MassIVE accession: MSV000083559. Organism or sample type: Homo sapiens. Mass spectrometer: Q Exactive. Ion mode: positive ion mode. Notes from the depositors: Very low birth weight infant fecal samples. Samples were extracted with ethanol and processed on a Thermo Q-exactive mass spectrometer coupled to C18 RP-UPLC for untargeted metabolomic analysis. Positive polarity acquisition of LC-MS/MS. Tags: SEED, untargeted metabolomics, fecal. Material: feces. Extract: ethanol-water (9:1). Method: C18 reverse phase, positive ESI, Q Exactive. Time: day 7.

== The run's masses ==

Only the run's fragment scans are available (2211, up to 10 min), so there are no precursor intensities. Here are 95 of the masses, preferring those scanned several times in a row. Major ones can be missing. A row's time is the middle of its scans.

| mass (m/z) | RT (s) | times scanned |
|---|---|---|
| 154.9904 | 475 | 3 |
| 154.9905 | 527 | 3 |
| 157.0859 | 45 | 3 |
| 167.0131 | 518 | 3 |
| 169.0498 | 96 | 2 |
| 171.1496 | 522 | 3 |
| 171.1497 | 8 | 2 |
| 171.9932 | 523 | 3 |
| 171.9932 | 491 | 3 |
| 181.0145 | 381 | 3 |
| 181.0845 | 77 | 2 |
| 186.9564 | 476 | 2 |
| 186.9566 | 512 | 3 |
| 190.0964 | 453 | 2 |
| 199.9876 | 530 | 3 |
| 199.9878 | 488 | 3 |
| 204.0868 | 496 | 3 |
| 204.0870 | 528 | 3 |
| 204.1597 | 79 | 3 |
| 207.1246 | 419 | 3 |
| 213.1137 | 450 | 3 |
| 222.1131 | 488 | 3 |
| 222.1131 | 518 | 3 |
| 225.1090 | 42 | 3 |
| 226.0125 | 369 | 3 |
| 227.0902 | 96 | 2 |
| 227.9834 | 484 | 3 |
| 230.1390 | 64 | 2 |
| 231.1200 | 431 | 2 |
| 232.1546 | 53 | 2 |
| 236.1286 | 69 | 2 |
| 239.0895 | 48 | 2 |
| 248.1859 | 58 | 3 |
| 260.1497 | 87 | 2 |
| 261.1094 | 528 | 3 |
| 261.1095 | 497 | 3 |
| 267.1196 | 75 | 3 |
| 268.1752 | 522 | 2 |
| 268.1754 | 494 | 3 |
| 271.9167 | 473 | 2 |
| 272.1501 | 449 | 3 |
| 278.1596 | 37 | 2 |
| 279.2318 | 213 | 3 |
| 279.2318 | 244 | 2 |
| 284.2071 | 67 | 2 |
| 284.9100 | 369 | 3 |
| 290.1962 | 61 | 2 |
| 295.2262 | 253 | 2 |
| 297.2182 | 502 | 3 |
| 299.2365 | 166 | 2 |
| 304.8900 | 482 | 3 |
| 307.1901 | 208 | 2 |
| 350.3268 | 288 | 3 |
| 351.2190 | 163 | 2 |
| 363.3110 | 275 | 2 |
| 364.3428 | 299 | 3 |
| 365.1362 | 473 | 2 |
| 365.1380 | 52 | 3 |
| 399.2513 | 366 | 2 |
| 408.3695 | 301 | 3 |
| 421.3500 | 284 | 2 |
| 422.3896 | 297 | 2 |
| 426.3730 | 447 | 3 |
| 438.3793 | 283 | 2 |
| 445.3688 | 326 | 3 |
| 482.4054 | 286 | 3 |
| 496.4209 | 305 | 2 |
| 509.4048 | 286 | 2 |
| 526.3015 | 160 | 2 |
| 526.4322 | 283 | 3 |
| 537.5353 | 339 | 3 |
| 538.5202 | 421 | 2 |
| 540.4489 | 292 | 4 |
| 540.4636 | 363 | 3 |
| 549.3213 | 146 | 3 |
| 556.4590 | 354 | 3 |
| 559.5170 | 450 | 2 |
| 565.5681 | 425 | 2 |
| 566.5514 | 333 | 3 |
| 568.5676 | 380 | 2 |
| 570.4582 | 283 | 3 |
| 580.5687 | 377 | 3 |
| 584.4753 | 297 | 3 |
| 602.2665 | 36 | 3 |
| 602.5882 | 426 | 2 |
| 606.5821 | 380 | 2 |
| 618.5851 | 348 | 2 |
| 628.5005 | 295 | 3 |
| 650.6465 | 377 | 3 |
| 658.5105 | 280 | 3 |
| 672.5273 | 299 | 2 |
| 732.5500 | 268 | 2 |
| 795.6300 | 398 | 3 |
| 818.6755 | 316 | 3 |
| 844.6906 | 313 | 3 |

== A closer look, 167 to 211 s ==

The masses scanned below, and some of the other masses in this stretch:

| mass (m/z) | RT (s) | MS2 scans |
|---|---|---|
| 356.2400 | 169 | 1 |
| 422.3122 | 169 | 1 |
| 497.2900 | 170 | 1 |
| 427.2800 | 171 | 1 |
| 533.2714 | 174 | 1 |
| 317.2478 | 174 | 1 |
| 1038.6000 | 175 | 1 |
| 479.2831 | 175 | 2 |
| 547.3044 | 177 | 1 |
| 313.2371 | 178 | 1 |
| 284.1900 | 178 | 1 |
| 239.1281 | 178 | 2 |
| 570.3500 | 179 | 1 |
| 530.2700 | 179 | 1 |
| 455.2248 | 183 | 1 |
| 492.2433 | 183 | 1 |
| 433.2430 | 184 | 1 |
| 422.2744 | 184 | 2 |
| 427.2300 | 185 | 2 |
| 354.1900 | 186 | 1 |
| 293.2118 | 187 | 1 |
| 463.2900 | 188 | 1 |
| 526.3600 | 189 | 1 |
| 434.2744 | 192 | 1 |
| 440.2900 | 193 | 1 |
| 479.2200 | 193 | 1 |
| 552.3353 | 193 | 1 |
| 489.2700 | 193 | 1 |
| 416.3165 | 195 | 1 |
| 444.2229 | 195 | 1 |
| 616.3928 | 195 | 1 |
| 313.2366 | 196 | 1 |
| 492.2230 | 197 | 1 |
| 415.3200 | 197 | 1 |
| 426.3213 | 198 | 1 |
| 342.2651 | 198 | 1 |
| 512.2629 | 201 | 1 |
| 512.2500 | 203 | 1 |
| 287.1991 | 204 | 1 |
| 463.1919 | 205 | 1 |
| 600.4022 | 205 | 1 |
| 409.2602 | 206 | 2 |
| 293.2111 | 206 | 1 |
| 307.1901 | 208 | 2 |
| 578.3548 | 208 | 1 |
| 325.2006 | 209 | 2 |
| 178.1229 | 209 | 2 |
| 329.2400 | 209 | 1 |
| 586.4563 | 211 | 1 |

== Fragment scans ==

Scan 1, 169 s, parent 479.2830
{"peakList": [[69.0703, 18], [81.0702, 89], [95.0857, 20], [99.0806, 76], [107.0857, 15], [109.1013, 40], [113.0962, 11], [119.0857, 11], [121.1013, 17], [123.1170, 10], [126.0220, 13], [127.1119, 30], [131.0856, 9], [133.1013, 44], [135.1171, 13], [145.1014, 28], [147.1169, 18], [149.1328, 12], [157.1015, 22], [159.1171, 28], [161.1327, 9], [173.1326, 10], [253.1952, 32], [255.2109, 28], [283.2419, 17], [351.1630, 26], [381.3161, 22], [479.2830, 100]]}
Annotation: Ion formula probably C27H43O5S+.
Annotated peaks: 479.2830 C27H43O5S+ (precursor); 381.3161 C27H41O+ (loss of H2O4S); 351.1630 C19H27O4S+; 283.2419 C21H31+; 255.2109 C19H27+; 253.1952 C19H25+; 173.1326 C13H17+; 161.1327 C12H17+; 159.1171 C12H15+; 157.1015 C12H13+; 149.1328 C11H17+; 147.1169 C11H15+; 145.1014 C11H13+; 135.1171 C10H15+; 133.1013 C10H13+; 131.0856 C10H11+; 127.1119 C8H15O+; 123.1170 C9H15+; 121.1013 C9H13+; 119.0857 C9H11+; 113.0962 C7H13O+; 109.1013 C8H13+; 107.0857 C8H11+; 99.0806 C6H11O+; 95.0857 C7H11+; 81.0702 C6H9+; 69.0703 C5H9+

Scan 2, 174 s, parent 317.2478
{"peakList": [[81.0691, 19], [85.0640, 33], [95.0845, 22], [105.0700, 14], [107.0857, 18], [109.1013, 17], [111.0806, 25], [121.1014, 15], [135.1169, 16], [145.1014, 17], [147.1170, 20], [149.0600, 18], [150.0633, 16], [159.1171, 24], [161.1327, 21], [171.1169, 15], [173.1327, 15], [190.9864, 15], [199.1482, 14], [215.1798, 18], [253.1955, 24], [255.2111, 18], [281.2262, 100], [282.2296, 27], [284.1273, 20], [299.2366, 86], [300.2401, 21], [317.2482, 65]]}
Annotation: [M+H]+ of C21H32O2; best candidate, uncertain: pregnenolone, CC(=O)C1CCC2C3CC=C4CC(O)CCC4(C)C3CCC12C. Class: Steroids and steroid derivatives.
Annotated peaks: 317.2482 C21H33O2+ (precursor); 299.2366 C21H31O+ (loss of H2O); 281.2262 C21H29+ (loss of 2 H2O); 255.2111 C19H27+ (loss of C2H6O2); 253.1955 C19H25+; 215.1798 C16H23+; 199.1482 C15H19+; 173.1327 C13H17+; 171.1169 C13H15+; 161.1327 C12H17+; 159.1171 C12H15+; 149.0600 C9H9O2+; 147.1170 C11H15+; 145.1014 C11H13+; 135.1169 C10H15+; 121.1014 C9H13+; 111.0806 C7H11O+; 109.1013 C8H13+; 107.0857 C8H11+; 105.0700 C8H9+; 85.0640 C5H9O+; 81.0691 C6H9+
Possible structures for C21H32O2 [M+H]+ (probability): pregnenolone, CC(=O)C1CCC2C3CC=C4CC(O)CCC4(C)C3CCC12C (0.50); CC(=O)C1CCC2C3CC=C4CCCC(O)C4(C)C3CCC12C (0.05); none of these (0.45)

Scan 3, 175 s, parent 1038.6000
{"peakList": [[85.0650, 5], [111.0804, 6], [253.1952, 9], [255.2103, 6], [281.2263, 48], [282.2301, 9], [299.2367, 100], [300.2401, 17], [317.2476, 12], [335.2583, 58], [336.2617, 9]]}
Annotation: Likely formula C27H42O9 ([2M+NH4]+, ion C54H88NO18+). Class: Steroids and steroid derivatives. Another ion of the same compound would help confirm this.
Annotated peaks: 335.2583 C21H35O3+; 317.2476 C21H33O2+; 299.2367 C21H31O+; 281.2263 C21H29+; 255.2103 C19H27+; 253.1952 C19H25+; 111.0804 C7H11O+; 85.0650 C5H9O+

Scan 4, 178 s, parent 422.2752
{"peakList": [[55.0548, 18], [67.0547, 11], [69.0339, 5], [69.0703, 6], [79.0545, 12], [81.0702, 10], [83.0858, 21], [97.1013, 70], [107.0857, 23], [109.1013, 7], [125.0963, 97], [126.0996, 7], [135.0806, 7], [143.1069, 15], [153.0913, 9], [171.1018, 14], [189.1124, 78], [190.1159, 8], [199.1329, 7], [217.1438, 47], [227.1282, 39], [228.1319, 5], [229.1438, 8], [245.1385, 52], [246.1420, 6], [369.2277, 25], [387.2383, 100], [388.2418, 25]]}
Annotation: Ion formula probably C20H40NO8+.
Annotated peaks: 387.2383 C20H35O7+ (loss of H2O + NH3); 369.2277 C20H33O6+ (loss of 2 H2O + NH3); 245.1385 C12H21O5+; 229.1438 C12H21O4+; 227.1282 C12H19O4+; 217.1438 C11H21O4+; 199.1329 C11H19O3+; 189.1124 C9H17O4+; 171.1018 C9H15O3+; 153.0913 C9H13O2+; 143.1069 C8H15O2+; 135.0806 C9H11O+; 125.0963 C8H13O+; 109.1013 C8H13+; 107.0857 C8H11+; 97.1013 C7H13+; 83.0858 C6H11+; 81.0702 C6H9+; 79.0545 C6H7+; 69.0703 C5H9+; 69.0339 C4H5O+; 67.0547 C5H7+; 55.0548 C4H7+

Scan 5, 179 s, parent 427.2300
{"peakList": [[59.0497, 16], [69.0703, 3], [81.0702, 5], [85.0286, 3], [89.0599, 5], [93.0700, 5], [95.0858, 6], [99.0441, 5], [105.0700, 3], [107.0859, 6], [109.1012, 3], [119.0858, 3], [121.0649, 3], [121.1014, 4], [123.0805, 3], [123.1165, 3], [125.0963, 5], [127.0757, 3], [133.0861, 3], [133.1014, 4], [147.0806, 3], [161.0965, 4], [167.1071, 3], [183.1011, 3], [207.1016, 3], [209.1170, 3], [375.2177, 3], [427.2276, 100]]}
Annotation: Tentative formulas, best first: C20H36NaO8+, score 0.10. By mass alone: 133.1014 C10H13+, 127.0757 C7H11O2+, 125.0963 C8H13O+, 123.1165 C9H15+, 121.1014 C9H13+, 119.0858 C9H11+, 109.1012 C8H13+, 107.0859 C8H11+, 105.0700 C8H9+, 95.0858 C7H11+, 93.0700 C7H9+, 89.0599 C4H9O2+, 85.0286 C4H5O2+, 81.0702 C6H9+, 69.0703 C5H9+, 59.0497 C3H7O+. Often a marker: 89.0599 (polyethylene glycol unit); isomers are possible.

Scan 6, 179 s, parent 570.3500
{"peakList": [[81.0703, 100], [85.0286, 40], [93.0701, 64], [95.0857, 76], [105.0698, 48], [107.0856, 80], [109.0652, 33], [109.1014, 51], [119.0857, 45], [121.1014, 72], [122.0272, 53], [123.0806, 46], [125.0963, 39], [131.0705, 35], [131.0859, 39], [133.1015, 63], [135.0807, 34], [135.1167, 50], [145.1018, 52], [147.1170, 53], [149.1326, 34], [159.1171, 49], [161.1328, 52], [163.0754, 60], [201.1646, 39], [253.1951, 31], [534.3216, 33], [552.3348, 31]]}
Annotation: Tentative formulas, best first: C26H52NO12+, score 0.65. The first would be C26H48O12 as [M+NH4]+. If C26H52NO12+: assigned ions: 253.1951 C19H25+, 201.1646 C15H21+, 163.0754 C10H11O2+, 161.1328 C12H17+, 159.1171 C12H15+, 149.1326 C11H17+, 147.1170 C11H15+, 145.1018 C11H13+, 135.1167 C10H15+, 135.0807 C9H11O+, 133.1015 C10H13+, 131.0859 C10H11+, 131.0705 C6H11O3+, 125.0963 C8H13O+, 123.0806 C8H11O+, 121.1014 C9H13+, 119.0857 C9H11+, 109.1014 C8H13+, 109.0652 C7H9O+, 107.0856 C8H11+, 105.0698 C8H9+, 95.0857 C7H11+, 93.0701 C7H9+, 85.0286 C4H5O2+, 81.0703 C6H9+.

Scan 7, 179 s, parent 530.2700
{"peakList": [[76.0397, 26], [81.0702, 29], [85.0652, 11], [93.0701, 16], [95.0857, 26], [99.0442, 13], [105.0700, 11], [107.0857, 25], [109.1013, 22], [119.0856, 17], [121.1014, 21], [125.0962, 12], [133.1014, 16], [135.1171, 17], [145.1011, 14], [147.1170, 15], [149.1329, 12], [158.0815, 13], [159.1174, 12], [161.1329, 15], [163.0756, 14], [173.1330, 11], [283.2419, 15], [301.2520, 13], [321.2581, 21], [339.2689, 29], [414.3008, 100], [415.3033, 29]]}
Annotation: By mass alone: 173.1330 C13H17+, 161.1329 C12H17+, 159.1174 C12H15+, 158.0815 C7H12NO3+, 149.1329 C11H17+, 147.1170 C11H15+, 145.1011 C11H13+, 135.1171 C10H15+, 133.1014 C10H13+, 121.1014 C9H13+, 119.0856 C9H11+, 109.1013 C8H13+, 107.0857 C8H11+, 105.0700 C8H9+, 99.0442 C5H7O2+, 95.0857 C7H11+, 93.0701 C7H9+, 85.0652 C5H9O+, 81.0702 C6H9+, 76.0397 C2H6NO2+.

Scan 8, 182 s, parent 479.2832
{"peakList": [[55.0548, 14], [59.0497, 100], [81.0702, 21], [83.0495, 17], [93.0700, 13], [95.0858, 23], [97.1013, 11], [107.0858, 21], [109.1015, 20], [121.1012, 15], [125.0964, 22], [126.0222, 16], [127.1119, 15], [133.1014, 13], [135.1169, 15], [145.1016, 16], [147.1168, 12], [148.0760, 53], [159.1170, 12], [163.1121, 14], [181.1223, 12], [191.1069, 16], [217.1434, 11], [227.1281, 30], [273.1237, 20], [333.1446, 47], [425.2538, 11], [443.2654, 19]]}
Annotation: By mass alone: 163.1121 C11H15O+, 159.1170 C12H15+, 147.1168 C11H15+, 145.1016 C11H13+, 135.1169 C10H15+, 133.1014 C10H13+, 125.0964 C8H13O+, 121.1012 C9H13+, 109.1015 C8H13+, 107.0858 C8H11+, 97.1013 C7H13+, 95.0858 C7H11+, 93.0700 C7H9+, 83.0495 C5H7O+, 81.0702 C6H9+, 59.0497 C3H7O+, 55.0548 C4H7+.

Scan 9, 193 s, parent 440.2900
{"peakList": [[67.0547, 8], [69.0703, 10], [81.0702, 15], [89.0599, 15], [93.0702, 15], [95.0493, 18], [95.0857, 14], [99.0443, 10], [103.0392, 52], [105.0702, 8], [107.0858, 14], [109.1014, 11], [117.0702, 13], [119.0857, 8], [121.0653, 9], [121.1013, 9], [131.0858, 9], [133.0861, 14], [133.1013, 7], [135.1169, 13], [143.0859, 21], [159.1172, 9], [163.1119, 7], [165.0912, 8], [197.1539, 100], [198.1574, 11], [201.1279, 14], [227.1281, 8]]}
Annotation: By mass alone: 159.1172 C12H15+, 143.0859 C11H11+, 135.1169 C10H15+, 133.1013 C10H13+, 133.0861 C6H13O3+, 131.0858 C10H11+, 121.1013 C9H13+, 121.0653 C8H9O+, 119.0857 C9H11+, 117.0702 C9H9+, 109.1014 C8H13+, 107.0858 C8H11+, 105.0702 C8H9+, 103.0392 C4H7O3+, 99.0443 C5H7O2+, 95.0857 C7H11+, 95.0493 C6H7O+, 93.0702 C7H9+, 89.0599 C4H9O2+, 81.0702 C6H9+, 69.0703 C5H9+, 67.0547 C5H7+. Often a marker: 89.0599 (polyethylene glycol unit); isomers are possible.

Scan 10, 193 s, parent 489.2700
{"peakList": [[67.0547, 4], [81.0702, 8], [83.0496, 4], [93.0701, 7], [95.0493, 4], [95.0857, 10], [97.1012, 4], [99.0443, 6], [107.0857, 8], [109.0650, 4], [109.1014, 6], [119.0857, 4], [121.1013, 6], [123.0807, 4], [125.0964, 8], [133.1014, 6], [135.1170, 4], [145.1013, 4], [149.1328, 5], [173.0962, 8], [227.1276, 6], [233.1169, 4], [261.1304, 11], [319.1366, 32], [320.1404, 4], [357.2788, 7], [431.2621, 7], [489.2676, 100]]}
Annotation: Likely formula C22H42O10 ([M+Na]+, ion C22H42NaO10+).
Annotated peaks: 489.2676 C22H42NaO10+ (precursor); 431.2621 C20H40NaO8+ (loss of C2H2O2); 319.1366 C12H24NaO8+; 261.1304 C10H22NaO6+; 233.1169 C14H17O3+; 227.1276 C12H19O4+; 173.0962 C12H13O+; 149.1328 C11H17+; 145.1013 C11H13+; 135.1170 C10H15+; 133.1014 C10H13+; 125.0964 C8H13O+; 123.0807 C8H11O+; 121.1013 C9H13+; 119.0857 C9H11+; 109.1014 C8H13+; 109.0650 C7H9O+; 107.0857 C8H11+; 99.0443 C5H7O2+; 97.1012 C7H13+; 95.0857 C7H11+; 95.0493 C6H7O+; 93.0701 C7H9+; 83.0496 C5H7O+; 81.0702 C6H9+; 67.0547 C5H7+

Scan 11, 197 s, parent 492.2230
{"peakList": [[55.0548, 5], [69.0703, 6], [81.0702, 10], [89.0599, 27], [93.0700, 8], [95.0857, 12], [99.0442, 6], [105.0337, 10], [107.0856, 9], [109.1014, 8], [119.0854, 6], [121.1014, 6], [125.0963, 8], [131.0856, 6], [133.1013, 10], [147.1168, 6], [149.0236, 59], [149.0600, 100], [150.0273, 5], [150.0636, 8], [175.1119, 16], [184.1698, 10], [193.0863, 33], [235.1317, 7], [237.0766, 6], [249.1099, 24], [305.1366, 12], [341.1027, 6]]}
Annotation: Likely formula C25H30O9 ([M+NH4]+, ion C25H34NO9+).
Annotated peaks: 237.0766 C12H13O5+; 193.0863 C11H13O3+; 184.1698 C11H22NO+; 175.1119 C12H15O+; 149.0600 C9H9O2+; 149.0236 C8H5O3+; 147.1168 C11H15+; 133.1013 C10H13+; 131.0856 C10H11+; 125.0963 C8H13O+; 121.1014 C9H13+; 119.0854 C9H11+; 109.1014 C8H13+; 107.0856 C8H11+; 105.0337 C7H5O+; 99.0442 C5H7O2+; 95.0857 C7H11+; 93.0700 C7H9+; 89.0599 C4H9O2+; 81.0702 C6H9+; 69.0703 C5H9+; 55.0548 C4H7+

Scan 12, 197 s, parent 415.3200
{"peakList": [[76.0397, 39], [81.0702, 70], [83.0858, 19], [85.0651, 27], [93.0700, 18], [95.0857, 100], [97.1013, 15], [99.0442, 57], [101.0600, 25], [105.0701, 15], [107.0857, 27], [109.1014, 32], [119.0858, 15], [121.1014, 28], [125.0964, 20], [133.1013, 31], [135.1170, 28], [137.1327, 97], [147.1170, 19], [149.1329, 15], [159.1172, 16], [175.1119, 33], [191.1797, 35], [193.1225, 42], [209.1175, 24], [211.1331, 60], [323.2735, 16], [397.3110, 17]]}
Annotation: Ion formula probably C27H43O3+. This scan alone may not settle the call.
Annotated peaks: 397.3110 C27H41O2+ (loss of H2O); 323.2735 C24H35+ (loss of C3H8O3); 211.1331 C12H19O3+; 209.1175 C12H17O3+; 193.1225 C12H17O2+; 191.1797 C14H23+; 175.1119 C12H15O+; 159.1172 C12H15+; 149.1329 C11H17+; 147.1170 C11H15+; 137.1327 C10H17+; 135.1170 C10H15+; 133.1013 C10H13+; 125.0964 C8H13O+; 121.1014 C9H13+; 119.0858 C9H11+; 109.1014 C8H13+; 107.0857 C8H11+; 105.0701 C8H9+; 101.0600 C5H9O2+; 99.0442 C5H7O2+; 97.1013 C7H13+; 95.0857 C7H11+; 93.0700 C7H9+; 85.0651 C5H9O+; 83.0858 C6H11+; 81.0702 C6H9+

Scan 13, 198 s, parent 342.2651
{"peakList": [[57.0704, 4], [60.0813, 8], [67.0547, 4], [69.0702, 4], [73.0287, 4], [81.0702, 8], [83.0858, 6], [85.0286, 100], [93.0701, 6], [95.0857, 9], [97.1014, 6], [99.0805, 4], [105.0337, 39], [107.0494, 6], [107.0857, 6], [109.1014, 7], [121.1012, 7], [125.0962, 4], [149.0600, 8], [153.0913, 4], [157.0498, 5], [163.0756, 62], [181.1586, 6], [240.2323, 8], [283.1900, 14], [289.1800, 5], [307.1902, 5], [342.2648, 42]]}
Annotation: Lipid: CAR 12:1 (C19H35NO4, [M+H]+). Double-bond position and branching are not determined.
Annotated peaks: 342.2648 C19H36NO4+ (precursor); 283.1900 C16H27O4+ (loss of C3H9N); 240.2323 C15H30NO+; 181.1586 C12H21O+; 163.0756 C10H11O2+; 157.0498 C7H9O4+; 153.0913 C9H13O2+; 149.0600 C9H9O2+; 125.0962 C8H13O+; 121.1012 C9H13+; 109.1014 C8H13+; 107.0857 C8H11+; 107.0494 C7H7O+; 105.0337 C7H5O+; 99.0805 C6H11O+; 97.1014 C7H13+; 95.0857 C7H11+; 93.0701 C7H9+; 85.0286 C4H5O2+; 83.0858 C6H11+; 81.0702 C6H9+; 73.0287 C3H5O2+; 69.0702 C5H9+; 67.0547 C5H7+; 60.0813 C3H10N+; 57.0704 C4H9+

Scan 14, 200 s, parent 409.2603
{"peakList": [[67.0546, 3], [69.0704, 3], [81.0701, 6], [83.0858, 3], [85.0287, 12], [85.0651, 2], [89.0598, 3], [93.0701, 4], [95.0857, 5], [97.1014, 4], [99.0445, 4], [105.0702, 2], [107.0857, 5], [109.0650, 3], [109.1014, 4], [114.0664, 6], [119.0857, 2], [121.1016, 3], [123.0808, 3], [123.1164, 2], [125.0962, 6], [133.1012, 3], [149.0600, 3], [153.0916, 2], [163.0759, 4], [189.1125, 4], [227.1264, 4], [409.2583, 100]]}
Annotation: By mass alone: 133.1012 C10H13+, 125.0962 C8H13O+, 123.1164 C9H15+, 123.0808 C8H11O+, 121.1016 C9H13+, 119.0857 C9H11+, 114.0664 C4H8N3O+, 109.1014 C8H13+, 109.0650 C7H9O+, 107.0857 C8H11+, 105.0702 C8H9+, 99.0445 C5H7O2+, 97.1014 C7H13+, 95.0857 C7H11+, 93.0701 C7H9+, 89.0598 C4H9O2+, 85.0651 C5H9O+, 85.0287 C4H5O2+, 83.0858 C6H11+, 81.0701 C6H9+, 69.0704 C5H9+, 67.0546 C5H7+. Often a marker: 89.0598 (polyethylene glycol unit); isomers are possible.

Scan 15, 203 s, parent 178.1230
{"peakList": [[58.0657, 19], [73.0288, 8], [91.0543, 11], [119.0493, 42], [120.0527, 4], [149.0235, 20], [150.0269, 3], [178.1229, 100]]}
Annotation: Likely formula C11H16NO ([M]+, ion C11H16NO+).
Annotated peaks: 178.1229 C11H16NO+ (precursor); 119.0493 C8H7O+ (loss of C3H9N); 91.0543 C7H7+ (loss of C4H9NO); 58.0657 C3H8N+

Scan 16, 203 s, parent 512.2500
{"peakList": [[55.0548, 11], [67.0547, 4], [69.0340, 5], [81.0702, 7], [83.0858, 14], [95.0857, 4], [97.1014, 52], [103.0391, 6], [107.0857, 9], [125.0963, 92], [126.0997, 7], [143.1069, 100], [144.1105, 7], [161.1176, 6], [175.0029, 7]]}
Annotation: Tentative formulas, best first: C25H38NO10+, score 0.79. The first would be C25H34O10 as [M+NH4]+. If C25H38NO10+: fragment formulas: 161.1176 C8H17O3+, 143.1069 C8H15O2+, 125.0963 C8H13O+, 107.0857 C8H11+, 103.0391 C4H7O3+, 97.1014 C7H13+, 95.0857 C7H11+, 83.0858 C6H11+, 81.0702 C6H9+, 69.0340 C4H5O+, 67.0547 C5H7+, 55.0548 C4H7+.

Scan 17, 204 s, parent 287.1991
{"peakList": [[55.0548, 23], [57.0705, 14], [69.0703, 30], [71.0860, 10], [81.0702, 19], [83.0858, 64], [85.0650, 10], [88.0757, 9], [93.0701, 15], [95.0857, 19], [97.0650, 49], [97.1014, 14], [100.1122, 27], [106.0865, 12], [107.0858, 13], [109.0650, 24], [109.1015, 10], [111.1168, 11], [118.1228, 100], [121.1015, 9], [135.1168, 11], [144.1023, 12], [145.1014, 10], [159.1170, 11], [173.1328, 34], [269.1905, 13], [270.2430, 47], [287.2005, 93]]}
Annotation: Ion formula probably C19H27O2+.
Annotated peaks: 287.2005 C19H27O2+ (precursor); 269.1905 C19H25O+ (loss of H2O); 173.1328 C13H17+; 159.1170 C12H15+; 145.1014 C11H13+; 135.1168 C10H15+; 121.1015 C9H13+; 111.1168 C8H15+; 109.1015 C8H13+; 109.0650 C7H9O+; 107.0858 C8H11+; 97.1014 C7H13+; 97.0650 C6H9O+; 95.0857 C7H11+; 93.0701 C7H9+; 85.0650 C5H9O+; 83.0858 C6H11+; 81.0702 C6H9+; 71.0860 C5H11+; 69.0703 C5H9+; 57.0705 C4H9+; 55.0548 C4H7+

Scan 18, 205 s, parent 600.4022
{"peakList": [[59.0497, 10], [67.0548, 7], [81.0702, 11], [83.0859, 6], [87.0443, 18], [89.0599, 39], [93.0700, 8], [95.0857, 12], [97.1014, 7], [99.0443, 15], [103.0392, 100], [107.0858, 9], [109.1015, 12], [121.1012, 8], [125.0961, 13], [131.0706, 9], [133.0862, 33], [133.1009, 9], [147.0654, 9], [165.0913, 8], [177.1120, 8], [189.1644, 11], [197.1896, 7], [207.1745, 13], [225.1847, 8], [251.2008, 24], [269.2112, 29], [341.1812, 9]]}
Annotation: Tentative formulas, best first: C32H59NO7P+, score 0.53. The first would be C32H58NO7P as [M+H]+. If C32H59NO7P+: assigned product ions: 269.2112 C16H29O3+, 251.2008 C16H27O2+, 225.1847 C14H25O2+, 207.1745 C14H23O+, 197.1896 C13H25O+, 189.1644 C14H21+, 165.0913 C10H13O2+, 147.0654 C6H11O4+, 133.1009 C10H13+, 131.0706 C6H11O3+, 125.0961 C8H13O+, 121.1012 C9H13+, 109.1015 C8H13+, 107.0858 C8H11+, 103.0392 C4H7O3+, 99.0443 C5H7O2+, 97.1014 C7H13+, 95.0857 C7H11+, 93.0700 C7H9+, 87.0443 C4H7O2+, 83.0859 C6H11+, 81.0702 C6H9+, 67.0548 C5H7+, 59.0497 C3H7O+.

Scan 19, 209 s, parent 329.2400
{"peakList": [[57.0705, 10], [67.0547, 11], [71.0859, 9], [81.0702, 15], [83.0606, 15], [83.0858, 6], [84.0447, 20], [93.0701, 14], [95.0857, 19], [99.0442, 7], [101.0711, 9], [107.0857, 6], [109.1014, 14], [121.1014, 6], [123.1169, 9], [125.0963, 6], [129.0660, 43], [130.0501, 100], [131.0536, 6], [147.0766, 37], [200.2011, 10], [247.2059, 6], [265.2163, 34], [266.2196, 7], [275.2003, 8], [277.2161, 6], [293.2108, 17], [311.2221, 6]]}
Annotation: By mass alone: 129.0660 C5H9N2O2+, 125.0963 C8H13O+, 123.1169 C9H15+, 121.1014 C9H13+, 109.1014 C8H13+, 107.0857 C8H11+, 101.0711 C4H9N2O+, 99.0442 C5H7O2+, 95.0857 C7H11+, 93.0701 C7H9+, 84.0447 C4H6NO+, 83.0858 C6H11+, 83.0606 C4H7N2+, 81.0702 C6H9+, 71.0859 C5H11+, 67.0547 C5H7+, 57.0705 C4H9+. Often a marker: 84.0447 (glutamate or glutamine fragment); isomers are possible.

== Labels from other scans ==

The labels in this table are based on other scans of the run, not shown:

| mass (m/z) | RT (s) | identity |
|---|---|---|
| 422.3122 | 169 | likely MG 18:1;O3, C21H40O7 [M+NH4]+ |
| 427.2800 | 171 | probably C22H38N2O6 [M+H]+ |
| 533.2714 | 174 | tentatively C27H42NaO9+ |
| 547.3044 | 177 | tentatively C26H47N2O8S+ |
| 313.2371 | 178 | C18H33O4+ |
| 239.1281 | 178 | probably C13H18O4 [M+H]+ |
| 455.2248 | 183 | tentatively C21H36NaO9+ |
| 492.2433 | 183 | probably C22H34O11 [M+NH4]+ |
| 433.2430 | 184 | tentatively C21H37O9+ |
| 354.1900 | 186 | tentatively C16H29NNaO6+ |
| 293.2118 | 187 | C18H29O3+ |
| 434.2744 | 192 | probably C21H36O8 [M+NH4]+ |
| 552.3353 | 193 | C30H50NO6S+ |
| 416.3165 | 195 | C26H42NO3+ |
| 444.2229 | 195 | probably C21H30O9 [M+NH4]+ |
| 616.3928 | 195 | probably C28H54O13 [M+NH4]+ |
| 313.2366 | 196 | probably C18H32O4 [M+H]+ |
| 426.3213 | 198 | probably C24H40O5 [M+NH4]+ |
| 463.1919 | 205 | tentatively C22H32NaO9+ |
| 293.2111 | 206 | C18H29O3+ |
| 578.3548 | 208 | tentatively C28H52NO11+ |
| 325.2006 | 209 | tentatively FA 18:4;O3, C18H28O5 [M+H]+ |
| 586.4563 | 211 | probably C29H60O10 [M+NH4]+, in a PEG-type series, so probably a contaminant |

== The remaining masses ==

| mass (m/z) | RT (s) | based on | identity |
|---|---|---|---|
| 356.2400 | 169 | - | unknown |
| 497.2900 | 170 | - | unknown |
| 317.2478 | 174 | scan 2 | tentatively pregnenolone, C21H32O2 [M+H]+ |
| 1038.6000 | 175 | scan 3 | probably C27H42O9 [2M+NH4]+ |
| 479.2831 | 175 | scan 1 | tentatively C27H43O5S+ |
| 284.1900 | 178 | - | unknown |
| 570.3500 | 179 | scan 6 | unknown |
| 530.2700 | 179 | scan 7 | unknown |
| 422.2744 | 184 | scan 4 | tentatively C20H40NO8+ |
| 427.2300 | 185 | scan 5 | unknown |
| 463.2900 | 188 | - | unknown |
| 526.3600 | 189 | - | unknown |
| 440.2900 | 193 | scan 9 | unknown |
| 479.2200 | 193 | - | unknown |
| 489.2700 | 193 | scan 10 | probably C22H42O10 [M+Na]+ |
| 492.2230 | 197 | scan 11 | probably C25H30O9 [M+NH4]+ |
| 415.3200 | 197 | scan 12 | tentatively C27H43O3+ |
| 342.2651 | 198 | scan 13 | CAR 12:1, C19H35NO4 [M+H]+ |
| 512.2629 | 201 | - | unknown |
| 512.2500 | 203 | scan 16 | unknown |
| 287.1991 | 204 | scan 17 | tentatively C19H27O2+ |
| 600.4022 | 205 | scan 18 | unknown |
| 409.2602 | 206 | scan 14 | unknown |
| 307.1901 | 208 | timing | probably [M+H-H2O]+ of the molecule that gives 325.2006 (tentatively FA 18:4;O3) |
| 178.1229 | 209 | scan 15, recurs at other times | probably C11H16NO [M]+ (perhaps background, or a peak's tail) |
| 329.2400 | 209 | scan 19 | unknown |

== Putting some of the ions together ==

- At 209 s, 2 masses probably come from one molecule, tentatively FA 18:4;O3 (C18H28O5): 325.2006 [M+H]+ and 307.1901 [M+H-H2O]+.